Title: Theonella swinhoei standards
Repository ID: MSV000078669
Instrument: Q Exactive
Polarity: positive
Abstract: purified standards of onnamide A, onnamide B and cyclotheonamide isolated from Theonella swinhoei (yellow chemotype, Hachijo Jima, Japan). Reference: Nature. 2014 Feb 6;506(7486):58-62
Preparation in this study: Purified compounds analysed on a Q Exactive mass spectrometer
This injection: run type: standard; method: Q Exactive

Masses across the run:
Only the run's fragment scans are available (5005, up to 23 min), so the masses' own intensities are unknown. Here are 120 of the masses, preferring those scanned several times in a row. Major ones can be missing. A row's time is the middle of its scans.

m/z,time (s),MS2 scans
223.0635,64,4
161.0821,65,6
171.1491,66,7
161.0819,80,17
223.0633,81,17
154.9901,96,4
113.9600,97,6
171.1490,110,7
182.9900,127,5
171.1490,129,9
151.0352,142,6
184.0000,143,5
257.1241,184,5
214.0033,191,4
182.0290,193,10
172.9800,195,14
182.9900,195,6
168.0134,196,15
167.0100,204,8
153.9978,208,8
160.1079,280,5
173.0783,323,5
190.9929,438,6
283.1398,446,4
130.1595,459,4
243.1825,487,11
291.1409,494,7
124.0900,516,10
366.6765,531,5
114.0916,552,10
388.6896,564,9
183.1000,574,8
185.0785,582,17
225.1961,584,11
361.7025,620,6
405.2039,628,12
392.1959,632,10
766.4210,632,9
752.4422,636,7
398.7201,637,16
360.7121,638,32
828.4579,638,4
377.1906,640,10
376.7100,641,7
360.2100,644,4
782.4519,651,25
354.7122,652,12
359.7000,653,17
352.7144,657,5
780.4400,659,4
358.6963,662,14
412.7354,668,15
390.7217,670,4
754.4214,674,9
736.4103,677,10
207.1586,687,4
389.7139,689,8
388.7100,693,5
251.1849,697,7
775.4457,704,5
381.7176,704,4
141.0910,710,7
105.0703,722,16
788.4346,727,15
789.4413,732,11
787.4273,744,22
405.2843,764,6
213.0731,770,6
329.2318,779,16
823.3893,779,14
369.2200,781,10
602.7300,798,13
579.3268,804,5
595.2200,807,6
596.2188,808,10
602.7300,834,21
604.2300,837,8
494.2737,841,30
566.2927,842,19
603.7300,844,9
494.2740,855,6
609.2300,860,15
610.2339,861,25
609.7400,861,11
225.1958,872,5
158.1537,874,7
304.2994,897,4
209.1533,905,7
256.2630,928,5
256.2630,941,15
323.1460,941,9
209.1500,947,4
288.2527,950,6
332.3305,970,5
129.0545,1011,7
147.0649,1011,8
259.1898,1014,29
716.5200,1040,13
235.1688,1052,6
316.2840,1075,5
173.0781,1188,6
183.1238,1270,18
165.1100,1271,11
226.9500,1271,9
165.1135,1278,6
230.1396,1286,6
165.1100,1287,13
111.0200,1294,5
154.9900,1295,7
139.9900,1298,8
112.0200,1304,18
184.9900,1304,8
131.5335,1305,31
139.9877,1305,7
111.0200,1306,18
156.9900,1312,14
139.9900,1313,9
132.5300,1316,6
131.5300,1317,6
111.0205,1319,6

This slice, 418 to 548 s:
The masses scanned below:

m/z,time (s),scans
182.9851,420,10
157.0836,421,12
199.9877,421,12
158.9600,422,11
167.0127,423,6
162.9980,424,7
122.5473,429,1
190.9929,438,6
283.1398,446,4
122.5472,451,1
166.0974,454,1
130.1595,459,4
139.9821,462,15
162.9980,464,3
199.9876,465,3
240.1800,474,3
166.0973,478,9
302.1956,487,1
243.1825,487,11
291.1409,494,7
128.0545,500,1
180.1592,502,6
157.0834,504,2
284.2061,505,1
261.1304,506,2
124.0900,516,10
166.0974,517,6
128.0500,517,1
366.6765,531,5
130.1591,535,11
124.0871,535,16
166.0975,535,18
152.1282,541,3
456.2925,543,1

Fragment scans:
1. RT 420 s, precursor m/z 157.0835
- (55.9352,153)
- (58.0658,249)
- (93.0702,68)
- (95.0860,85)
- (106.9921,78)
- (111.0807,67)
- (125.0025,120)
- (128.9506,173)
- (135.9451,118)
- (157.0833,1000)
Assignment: Best ion formula, uncertain: C6H14NaO3+. This spectrum alone may not be enough to confirm it.

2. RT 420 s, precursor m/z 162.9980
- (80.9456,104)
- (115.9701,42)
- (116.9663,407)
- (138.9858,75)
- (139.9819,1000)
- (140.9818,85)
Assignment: Reads as inorganic or metal-containing ion. (p = 0.80)

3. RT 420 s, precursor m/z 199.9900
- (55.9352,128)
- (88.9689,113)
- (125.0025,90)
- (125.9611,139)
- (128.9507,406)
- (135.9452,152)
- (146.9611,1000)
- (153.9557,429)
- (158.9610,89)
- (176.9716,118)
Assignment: Reads as inorganic or metal-containing ion. (p = 0.80)

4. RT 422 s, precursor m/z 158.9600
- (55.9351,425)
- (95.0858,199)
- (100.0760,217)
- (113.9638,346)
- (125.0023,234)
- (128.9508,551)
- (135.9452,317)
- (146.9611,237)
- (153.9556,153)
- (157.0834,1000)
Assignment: Losses from the precursor: CH2O to 128.9508.

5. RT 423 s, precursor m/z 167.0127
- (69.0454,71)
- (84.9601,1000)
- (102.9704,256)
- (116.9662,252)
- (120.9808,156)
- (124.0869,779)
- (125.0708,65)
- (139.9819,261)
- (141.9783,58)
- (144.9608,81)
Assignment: Reads as inorganic or metal-containing ion. (p = 0.80)

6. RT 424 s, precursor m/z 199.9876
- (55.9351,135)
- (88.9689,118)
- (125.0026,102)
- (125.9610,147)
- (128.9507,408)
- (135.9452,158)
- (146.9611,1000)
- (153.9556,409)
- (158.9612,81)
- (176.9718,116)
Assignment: Reads as inorganic or metal-containing ion. (p = 0.80)

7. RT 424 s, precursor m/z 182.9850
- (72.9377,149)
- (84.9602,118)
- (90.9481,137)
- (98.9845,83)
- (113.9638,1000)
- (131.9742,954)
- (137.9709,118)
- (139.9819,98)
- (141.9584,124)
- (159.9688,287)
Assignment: Reads as inorganic or metal-containing ion. (p = 0.80)

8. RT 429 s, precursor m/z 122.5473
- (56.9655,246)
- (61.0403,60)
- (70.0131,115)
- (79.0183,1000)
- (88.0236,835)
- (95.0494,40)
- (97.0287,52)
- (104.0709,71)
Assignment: Unknown.

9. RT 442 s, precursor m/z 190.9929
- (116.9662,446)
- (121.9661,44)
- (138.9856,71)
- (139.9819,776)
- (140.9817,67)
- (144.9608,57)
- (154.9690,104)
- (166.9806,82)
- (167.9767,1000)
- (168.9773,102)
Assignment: Reads as inorganic or metal-containing ion. (p = 0.80)

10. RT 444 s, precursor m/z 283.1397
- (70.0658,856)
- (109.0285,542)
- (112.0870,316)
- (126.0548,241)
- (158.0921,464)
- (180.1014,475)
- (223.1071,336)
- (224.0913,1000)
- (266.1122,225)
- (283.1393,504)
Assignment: Likely formula C12H18N4O4 ([M+H]+, ion C12H19N4O4+). (p = 0.95).
Peak formulas, by exact mass: 70.0658: C4H8N+; 109.0285: C6H5O2+; 112.0870: C5H10N3+; 126.0548: C6H8NO2+; 158.0921: C6H12N3O2+; 283.1393: C12H19N4O4+ precursor
Ranked candidates for C12H18N4O4 [M+H]+: N=C(N)NCCCC(NC(=O)Cc1ccco1)C(=O)O (in silico): 7%; N=C(N)NCCCC(NC(=O)C=CC=CC=O)C(=O)O (in silico): 3%; other: 90%

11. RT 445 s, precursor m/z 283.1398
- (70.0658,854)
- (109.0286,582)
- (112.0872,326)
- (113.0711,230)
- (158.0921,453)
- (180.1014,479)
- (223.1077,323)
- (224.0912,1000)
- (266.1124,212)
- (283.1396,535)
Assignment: Likely formula C12H18N4O4 ([M+H]+, ion C12H19N4O4+). (p = 0.95). Class: Carboxylic acids and derivatives.
Peak formulas, by exact mass: 70.0658: C4H8N+; 109.0286: C6H5O2+; 112.0872: C5H10N3+; 113.0711: C5H9N2O+; 158.0921: C6H12N3O2+; 223.1077: C11H15N2O3+; 224.0912: C9H12N4O3+•; 283.1396: C12H19N4O4+ precursor
Ranked candidates for C12H18N4O4 [M+H]+: N=C(N)NCCCC(NC(=O)Cc1ccco1)C(=O)O (in silico): 7%; N=C(N)NCCCC(NC(=O)C=CC=CC=O)C(=O)O (in silico): 3%; other: 90%

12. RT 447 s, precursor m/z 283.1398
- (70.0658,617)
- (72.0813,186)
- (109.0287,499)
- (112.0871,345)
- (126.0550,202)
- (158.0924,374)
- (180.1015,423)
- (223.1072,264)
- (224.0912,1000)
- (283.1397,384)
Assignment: Likely formula C12H18N4O4 ([M+H]+, ion C12H19N4O4+). (p = 0.95).
Peak formulas, by exact mass: 70.0658: C4H8N+; 72.0813: C4H10N+; 109.0287: C6H5O2+; 112.0871: C5H10N3+; 126.0550: C6H8NO2+; 158.0924: C6H12N3O2+; 180.1015: C10H14NO2+; 224.0912: C9H12N4O3+•; 283.1397: C12H19N4O4+ precursor
Ranked candidates for C12H18N4O4 [M+H]+: N=C(N)NCCCC(NC(=O)Cc1ccco1)C(=O)O (in silico): 7%; N=C(N)NCCCC(NC(=O)C=CC=CC=O)C(=O)O (in silico): 3%; other: 90%

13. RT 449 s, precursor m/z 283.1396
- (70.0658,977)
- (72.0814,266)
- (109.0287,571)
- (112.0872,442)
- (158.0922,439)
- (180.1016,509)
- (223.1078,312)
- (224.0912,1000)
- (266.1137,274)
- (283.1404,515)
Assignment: Likely formula C12H18N4O4 ([M+H]+, ion C12H19N4O4+). (p = 0.95).
Peak formulas, by exact mass: 70.0658: C4H8N+; 72.0814: C4H10N+; 109.0287: C6H5O2+; 112.0872: C5H10N3+; 158.0922: C6H12N3O2+; 180.1016: C10H14NO2+; 223.1078: C11H15N2O3+; 224.0912: C9H12N4O3+•; 266.1137: C12H16N3O4+; 283.1404: C12H19N4O4+ precursor
Ranked candidates for C12H18N4O4 [M+H]+: N=C(N)NCCCC(NC(=O)Cc1ccco1)C(=O)O (in silico): 7%; N=C(N)NCCCC(NC(=O)C=CC=CC=O)C(=O)O (in silico): 3%; other: 90%

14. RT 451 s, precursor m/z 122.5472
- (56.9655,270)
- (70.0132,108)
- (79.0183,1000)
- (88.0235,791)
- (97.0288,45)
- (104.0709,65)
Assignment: Not annotated.

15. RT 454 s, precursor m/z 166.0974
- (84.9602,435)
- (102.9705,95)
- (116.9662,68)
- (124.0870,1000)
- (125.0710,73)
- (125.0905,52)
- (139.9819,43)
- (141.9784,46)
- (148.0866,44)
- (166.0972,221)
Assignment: Likely formula C8H11N3O ([M+H]+, ion C8H12N3O+). (p = 0.75).
Peak formulas, by exact mass: 124.0870: C6H10N3+; 125.0710: C6H9N2O+; 148.0866: C8H10N3+; 166.0972: C8H12N3O+ precursor

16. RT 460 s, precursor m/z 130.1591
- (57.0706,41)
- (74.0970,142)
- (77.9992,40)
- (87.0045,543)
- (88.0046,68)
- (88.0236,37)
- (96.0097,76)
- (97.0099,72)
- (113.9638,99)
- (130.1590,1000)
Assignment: Best ion formula, uncertain: C8H20N+.

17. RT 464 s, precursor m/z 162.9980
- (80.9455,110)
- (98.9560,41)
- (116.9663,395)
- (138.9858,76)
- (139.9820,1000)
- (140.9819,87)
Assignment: Reads as inorganic or metal-containing ion. (p = 0.80)

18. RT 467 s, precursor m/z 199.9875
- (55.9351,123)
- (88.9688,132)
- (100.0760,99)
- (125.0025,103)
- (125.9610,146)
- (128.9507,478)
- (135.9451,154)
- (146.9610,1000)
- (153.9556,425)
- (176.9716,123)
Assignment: Reads as inorganic or metal-containing ion. (p = 0.80)

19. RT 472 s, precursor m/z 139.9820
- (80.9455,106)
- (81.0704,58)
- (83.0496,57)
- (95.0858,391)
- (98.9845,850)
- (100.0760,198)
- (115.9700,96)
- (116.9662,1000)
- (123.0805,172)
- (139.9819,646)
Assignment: Not annotated.

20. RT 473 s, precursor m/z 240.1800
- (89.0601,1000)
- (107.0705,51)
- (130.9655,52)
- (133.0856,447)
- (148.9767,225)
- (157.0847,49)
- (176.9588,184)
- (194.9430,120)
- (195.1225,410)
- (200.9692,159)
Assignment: Tentatively 3,6,9,12-Tetraoxatetradecan-1-ol, CCOCCOCCOCCOCCO (C10H22O5, [M+NH4]+). This scan alone may not settle the call. (p = 0.68).
Peak formulas, by exact mass: 89.0601: C4H9O2+; 107.0705: C4H11O3+; 195.1225: C8H19O5+
Ranked candidates for C10H22O5 [M+NH4]+: 3,6,9,12-Tetraoxatetradecan-1-ol, CCOCCOCCOCCOCCO: 68%; other: 32%

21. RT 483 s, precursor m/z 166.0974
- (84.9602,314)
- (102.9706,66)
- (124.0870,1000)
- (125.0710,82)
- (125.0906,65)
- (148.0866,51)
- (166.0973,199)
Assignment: Likely formula C8H11N3O ([M+H]+, ion C8H12N3O+). (p = 0.86).
Peak formulas, by exact mass: 124.0870: C6H10N3+; 125.0710: C6H9N2O+; 148.0866: C8H10N3+; 166.0973: C8H12N3O+ precursor
Ranked candidates for C8H11N3O [M+H]+: N-(2,4-diaminophenyl)acetamide, CC(=O)Nc1ccc(N)cc1N: 8%; CC(=O)Nc1cnc(C)nc1C (in silico): 5%; N-(2,5-dimethylpyrimidin-4-yl)acetamide, CC(=O)Nc1nc(C)ncc1C (in silico): 3%; other: 84%

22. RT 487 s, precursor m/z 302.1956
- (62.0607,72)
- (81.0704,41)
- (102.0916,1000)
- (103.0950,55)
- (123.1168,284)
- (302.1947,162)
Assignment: Tentatively CC1(C)CC(OC(=O)CCC(=O)O)CC(C)(C)N1CCO (C15H27NO5, [M+H]+). (p = 0.66).
Peak formulas, by exact mass: 62.0607: C2H8NO+; 81.0704: C6H9+; 102.0916: C5H12NO+; 123.1168: C9H15+; 302.1947: C15H28NO5+ precursor
Ranked candidates for C15H27NO5 [M+H]+: CC1(C)CC(OC(=O)CCC(=O)O)CC(C)(C)N1CCO: 66%; CC1(C)CC(O)CC(C)(C)N1CCOC(=O)CCC(=O)O: 5%; CCON1C(C)(C)CC(OC(=O)CCC(=O)O)CC1(C)C: 4%; CC(O)N1C(C)(C)CC(OC(=O)CCC(=O)O)CC1(C)C: 3%; other: 22%

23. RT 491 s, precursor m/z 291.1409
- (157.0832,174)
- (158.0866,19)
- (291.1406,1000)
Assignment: No confident match or formula.

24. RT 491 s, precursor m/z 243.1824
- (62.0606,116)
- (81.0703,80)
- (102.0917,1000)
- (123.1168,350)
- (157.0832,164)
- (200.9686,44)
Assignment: Low-mass fragments fit 123.1168 C9H15+, 102.0917 C5H12NO+, 81.0703 C6H9+, 62.0606 C2H8NO+.

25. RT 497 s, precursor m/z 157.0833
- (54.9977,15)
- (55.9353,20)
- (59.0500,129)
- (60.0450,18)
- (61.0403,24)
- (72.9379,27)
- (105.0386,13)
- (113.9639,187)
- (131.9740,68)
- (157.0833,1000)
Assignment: Low-mass fragments fit 59.0500 C3H7O+.

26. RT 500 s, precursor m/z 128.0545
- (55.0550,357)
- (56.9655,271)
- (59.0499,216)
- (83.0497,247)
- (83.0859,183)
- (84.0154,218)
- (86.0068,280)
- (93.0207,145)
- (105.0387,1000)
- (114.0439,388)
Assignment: Low-mass fragments fit 59.0499 C3H7O+, 55.0550 C4H7+.

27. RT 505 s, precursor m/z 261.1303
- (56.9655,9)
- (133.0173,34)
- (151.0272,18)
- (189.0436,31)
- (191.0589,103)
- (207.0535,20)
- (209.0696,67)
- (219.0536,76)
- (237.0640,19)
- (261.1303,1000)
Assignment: Ion formula C10H22NaO6+; adduct and structure open. Another ion of the same compound would help confirm this.

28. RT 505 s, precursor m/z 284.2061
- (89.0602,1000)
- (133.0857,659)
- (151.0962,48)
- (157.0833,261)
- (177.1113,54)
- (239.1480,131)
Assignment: Tentatively 3,6,9,12,15-Pentaoxaheptadecan-1-ol, CCOCCOCCOCCOCCOCCO (C12H26O6, [M+NH4]+). (p = 0.52).
Peak formulas, by exact mass: 89.0602: C4H9O2+; 133.0857: C6H13O3+; 151.0962: C6H15O4+
Ranked candidates for C12H26O6 [M+NH4]+: 3,6,9,12,15-Pentaoxaheptadecan-1-ol, CCOCCOCCOCCOCCOCCO: 52%; other: 48%

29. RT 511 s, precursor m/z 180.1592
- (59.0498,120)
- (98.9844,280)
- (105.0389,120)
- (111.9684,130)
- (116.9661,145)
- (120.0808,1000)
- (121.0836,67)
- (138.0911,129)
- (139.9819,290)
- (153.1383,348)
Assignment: Not annotated.

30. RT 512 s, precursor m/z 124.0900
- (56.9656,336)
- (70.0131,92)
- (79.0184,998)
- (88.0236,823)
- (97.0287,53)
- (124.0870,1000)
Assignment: No annotation.

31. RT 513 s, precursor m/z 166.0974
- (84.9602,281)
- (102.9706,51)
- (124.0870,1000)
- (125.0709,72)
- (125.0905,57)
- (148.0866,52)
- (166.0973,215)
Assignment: Likely formula C8H11N3O ([M+H]+, ion C8H12N3O+). (p = 0.86).
Peak formulas, by exact mass: 124.0870: C6H10N3+; 125.0709: C6H9N2O+; 148.0866: C8H10N3+; 166.0973: C8H12N3O+ precursor
Ranked candidates for C8H11N3O [M+H]+: N-(2,4-diaminophenyl)acetamide, CC(=O)Nc1ccc(N)cc1N: 8%; CC(=O)Nc1cnc(C)nc1C (in silico): 5%; N-(2,5-dimethylpyrimidin-4-yl)acetamide, CC(=O)Nc1nc(C)ncc1C (in silico): 3%; other: 84%

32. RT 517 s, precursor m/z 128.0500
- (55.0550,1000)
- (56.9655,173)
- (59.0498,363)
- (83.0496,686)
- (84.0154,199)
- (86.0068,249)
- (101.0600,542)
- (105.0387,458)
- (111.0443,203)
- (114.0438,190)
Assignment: No confident match or formula.

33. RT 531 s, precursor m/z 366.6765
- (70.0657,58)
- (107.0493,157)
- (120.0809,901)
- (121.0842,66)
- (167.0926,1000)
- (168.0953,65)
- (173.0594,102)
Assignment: Low-mass fragments fit 120.0809 C8H10N+, 107.0493 C7H7O+, 70.0657 C4H8N+. Commonly read as 120.0809 (phenylalanine immonium), though other structures fit.

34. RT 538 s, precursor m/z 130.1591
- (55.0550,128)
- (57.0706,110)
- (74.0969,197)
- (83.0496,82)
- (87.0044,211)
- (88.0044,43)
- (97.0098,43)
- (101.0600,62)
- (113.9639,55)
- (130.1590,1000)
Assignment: Best ion formula, uncertain: C8H20N+.

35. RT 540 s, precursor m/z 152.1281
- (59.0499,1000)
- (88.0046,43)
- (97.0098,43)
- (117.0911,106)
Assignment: Likely formula C6H14O3 ([M+NH4]+, ion C6H18NO3+). (p = 0.95).
Peak formulas, by exact mass: 59.0499: C3H7O+; 117.0911: C6H13O2+

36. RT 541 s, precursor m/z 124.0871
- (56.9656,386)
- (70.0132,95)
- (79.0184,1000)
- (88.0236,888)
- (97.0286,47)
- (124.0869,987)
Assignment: Ion formula C6H10N3+; adduct and structure open. Possibly formed in the source. Much of the strong signal is not assigned to this ion.

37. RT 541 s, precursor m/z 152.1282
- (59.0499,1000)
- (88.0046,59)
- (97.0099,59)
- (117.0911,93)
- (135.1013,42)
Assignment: Likely formula C6H14O3 ([M+NH4]+, ion C6H18NO3+). (p = 0.93).
Peak formulas, by exact mass: 59.0499: C3H7O+; 117.0911: C6H13O2+; 135.1013: C6H15O3+

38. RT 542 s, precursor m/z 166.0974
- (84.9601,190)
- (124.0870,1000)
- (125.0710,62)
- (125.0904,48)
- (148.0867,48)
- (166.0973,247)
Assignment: Likely formula C8H11N3O ([M+H]+, ion C8H12N3O+). (p = 0.98). Class: Organonitrogen compounds.
Peak formulas, by exact mass: 124.0870: C6H10N3+; 125.0710: C6H9N2O+; 148.0867: C8H10N3+; 166.0973: C8H12N3O+ precursor
Ranked candidates for C8H11N3O [M+H]+: N-(4,6-dimethylpyrimidin-2-yl)acetamide, CC(=O)Nc1nc(C)cc(C)n1: 5%; N-(2,5-dimethylpyrimidin-4-yl)acetamide, CC(=O)Nc1nc(C)ncc1C (in silico): 5%; other: 90%

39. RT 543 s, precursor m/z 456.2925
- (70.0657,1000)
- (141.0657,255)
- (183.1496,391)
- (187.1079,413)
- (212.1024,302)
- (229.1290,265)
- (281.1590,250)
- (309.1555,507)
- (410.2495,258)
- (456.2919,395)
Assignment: Likely formula C20H37N7O5 ([M+H]+, ion C20H38N7O5+). (p = 0.83).
Peak formulas, by exact mass: 70.0657: C4H8N+; 141.0657: C6H9N2O2+; 183.1496: C10H19N2O+; 187.1079: C8H15N2O3+; 212.1024: C7H12N6O2+•; 229.1290: C7H15N7O2+•; 281.1590: C11H19N7O2+•; 309.1555: C14H21N4O4+; 456.2919: C20H38N7O5+ precursor

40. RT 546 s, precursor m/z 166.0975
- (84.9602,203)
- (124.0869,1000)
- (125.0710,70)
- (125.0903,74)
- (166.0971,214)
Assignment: Likely formula C8H11N3O ([M+H]+, ion C8H12N3O+). (p = 0.97). Class: Organonitrogen compounds.
Peak formulas, by exact mass: 124.0869: C6H10N3+; 125.0710: C6H9N2O+; 166.0971: C8H12N3O+ precursor
Ranked candidates for C8H11N3O [M+H]+: N-(4,6-dimethylpyrimidin-2-yl)acetamide, CC(=O)Nc1nc(C)cc(C)n1: 5%; N-(2,5-dimethylpyrimidin-4-yl)acetamide, CC(=O)Nc1nc(C)ncc1C (in silico): 5%; other: 90%

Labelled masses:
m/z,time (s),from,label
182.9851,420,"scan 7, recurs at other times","probably an inorganic or metal-containing ion (perhaps background, or a peak's tail)"
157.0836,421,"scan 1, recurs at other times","tentatively C6H14NaO3+ (perhaps background, or a peak's tail)"
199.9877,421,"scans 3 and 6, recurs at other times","probably an inorganic or metal-containing ion (perhaps background, or a peak's tail)"
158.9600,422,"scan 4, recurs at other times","no label (perhaps background, or a peak's tail)"
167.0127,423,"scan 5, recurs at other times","probably an inorganic or metal-containing ion (perhaps background, or a peak's tail)"
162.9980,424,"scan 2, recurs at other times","probably an inorganic or metal-containing ion (perhaps background, or a peak's tail)"
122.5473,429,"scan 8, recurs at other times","no label (perhaps background, or a peak's tail)"
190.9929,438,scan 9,probably an inorganic or metal-containing ion
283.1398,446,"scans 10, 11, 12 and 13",probably C12H18N4O4 [M+H]+
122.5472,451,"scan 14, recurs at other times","no label (perhaps background, or a peak's tail)"
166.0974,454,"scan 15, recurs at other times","probably C8H11N3O [M+H]+ (perhaps background, or a peak's tail)"
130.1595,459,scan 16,tentatively C8H20N+
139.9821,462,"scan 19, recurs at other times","no label (perhaps background, or a peak's tail)"
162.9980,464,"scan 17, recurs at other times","probably an inorganic or metal-containing ion (perhaps background, or a peak's tail)"
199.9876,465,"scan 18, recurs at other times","probably an inorganic or metal-containing ion (perhaps background, or a peak's tail)"
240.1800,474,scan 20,"tentatively 3,6,9,12-Tetraoxatetradecan-1-ol, C10H22O5 [M+NH4]+, usually a lab contaminant"
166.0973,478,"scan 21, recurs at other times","probably C8H11N3O [M+H]+ (perhaps background, or a peak's tail)"
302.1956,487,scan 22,"tentatively CC1(C)CC(OC(=O)CCC(=O)O)CC(C)(C)N1CCO, C15H27NO5 [M+H]+, usually a lab contaminant"
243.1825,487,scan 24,no label
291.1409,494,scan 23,no label
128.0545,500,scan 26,no label
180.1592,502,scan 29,no label
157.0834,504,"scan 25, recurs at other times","no label (perhaps background, or a peak's tail)"
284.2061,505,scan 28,"tentatively 3,6,9,12,15-Pentaoxaheptadecan-1-ol, C12H26O6 [M+NH4]+, usually a lab contaminant"
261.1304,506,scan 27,probably C10H22NaO6+
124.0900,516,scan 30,no label
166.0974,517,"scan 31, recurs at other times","probably C8H11N3O [M+H]+ (perhaps background, or a peak's tail)"
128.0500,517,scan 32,no label
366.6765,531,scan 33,no label
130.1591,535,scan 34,tentatively C8H20N+
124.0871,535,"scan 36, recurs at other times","probably C6H10N3+ (the spectrum may be mixed) (perhaps background, or a peak's tail)"
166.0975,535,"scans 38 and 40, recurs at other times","probably C8H11N3O [M+H]+ (perhaps background, or a peak's tail)"
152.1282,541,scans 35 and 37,probably C6H14O3 [M+NH4]+
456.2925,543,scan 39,probably C20H37N7O5 [M+H]+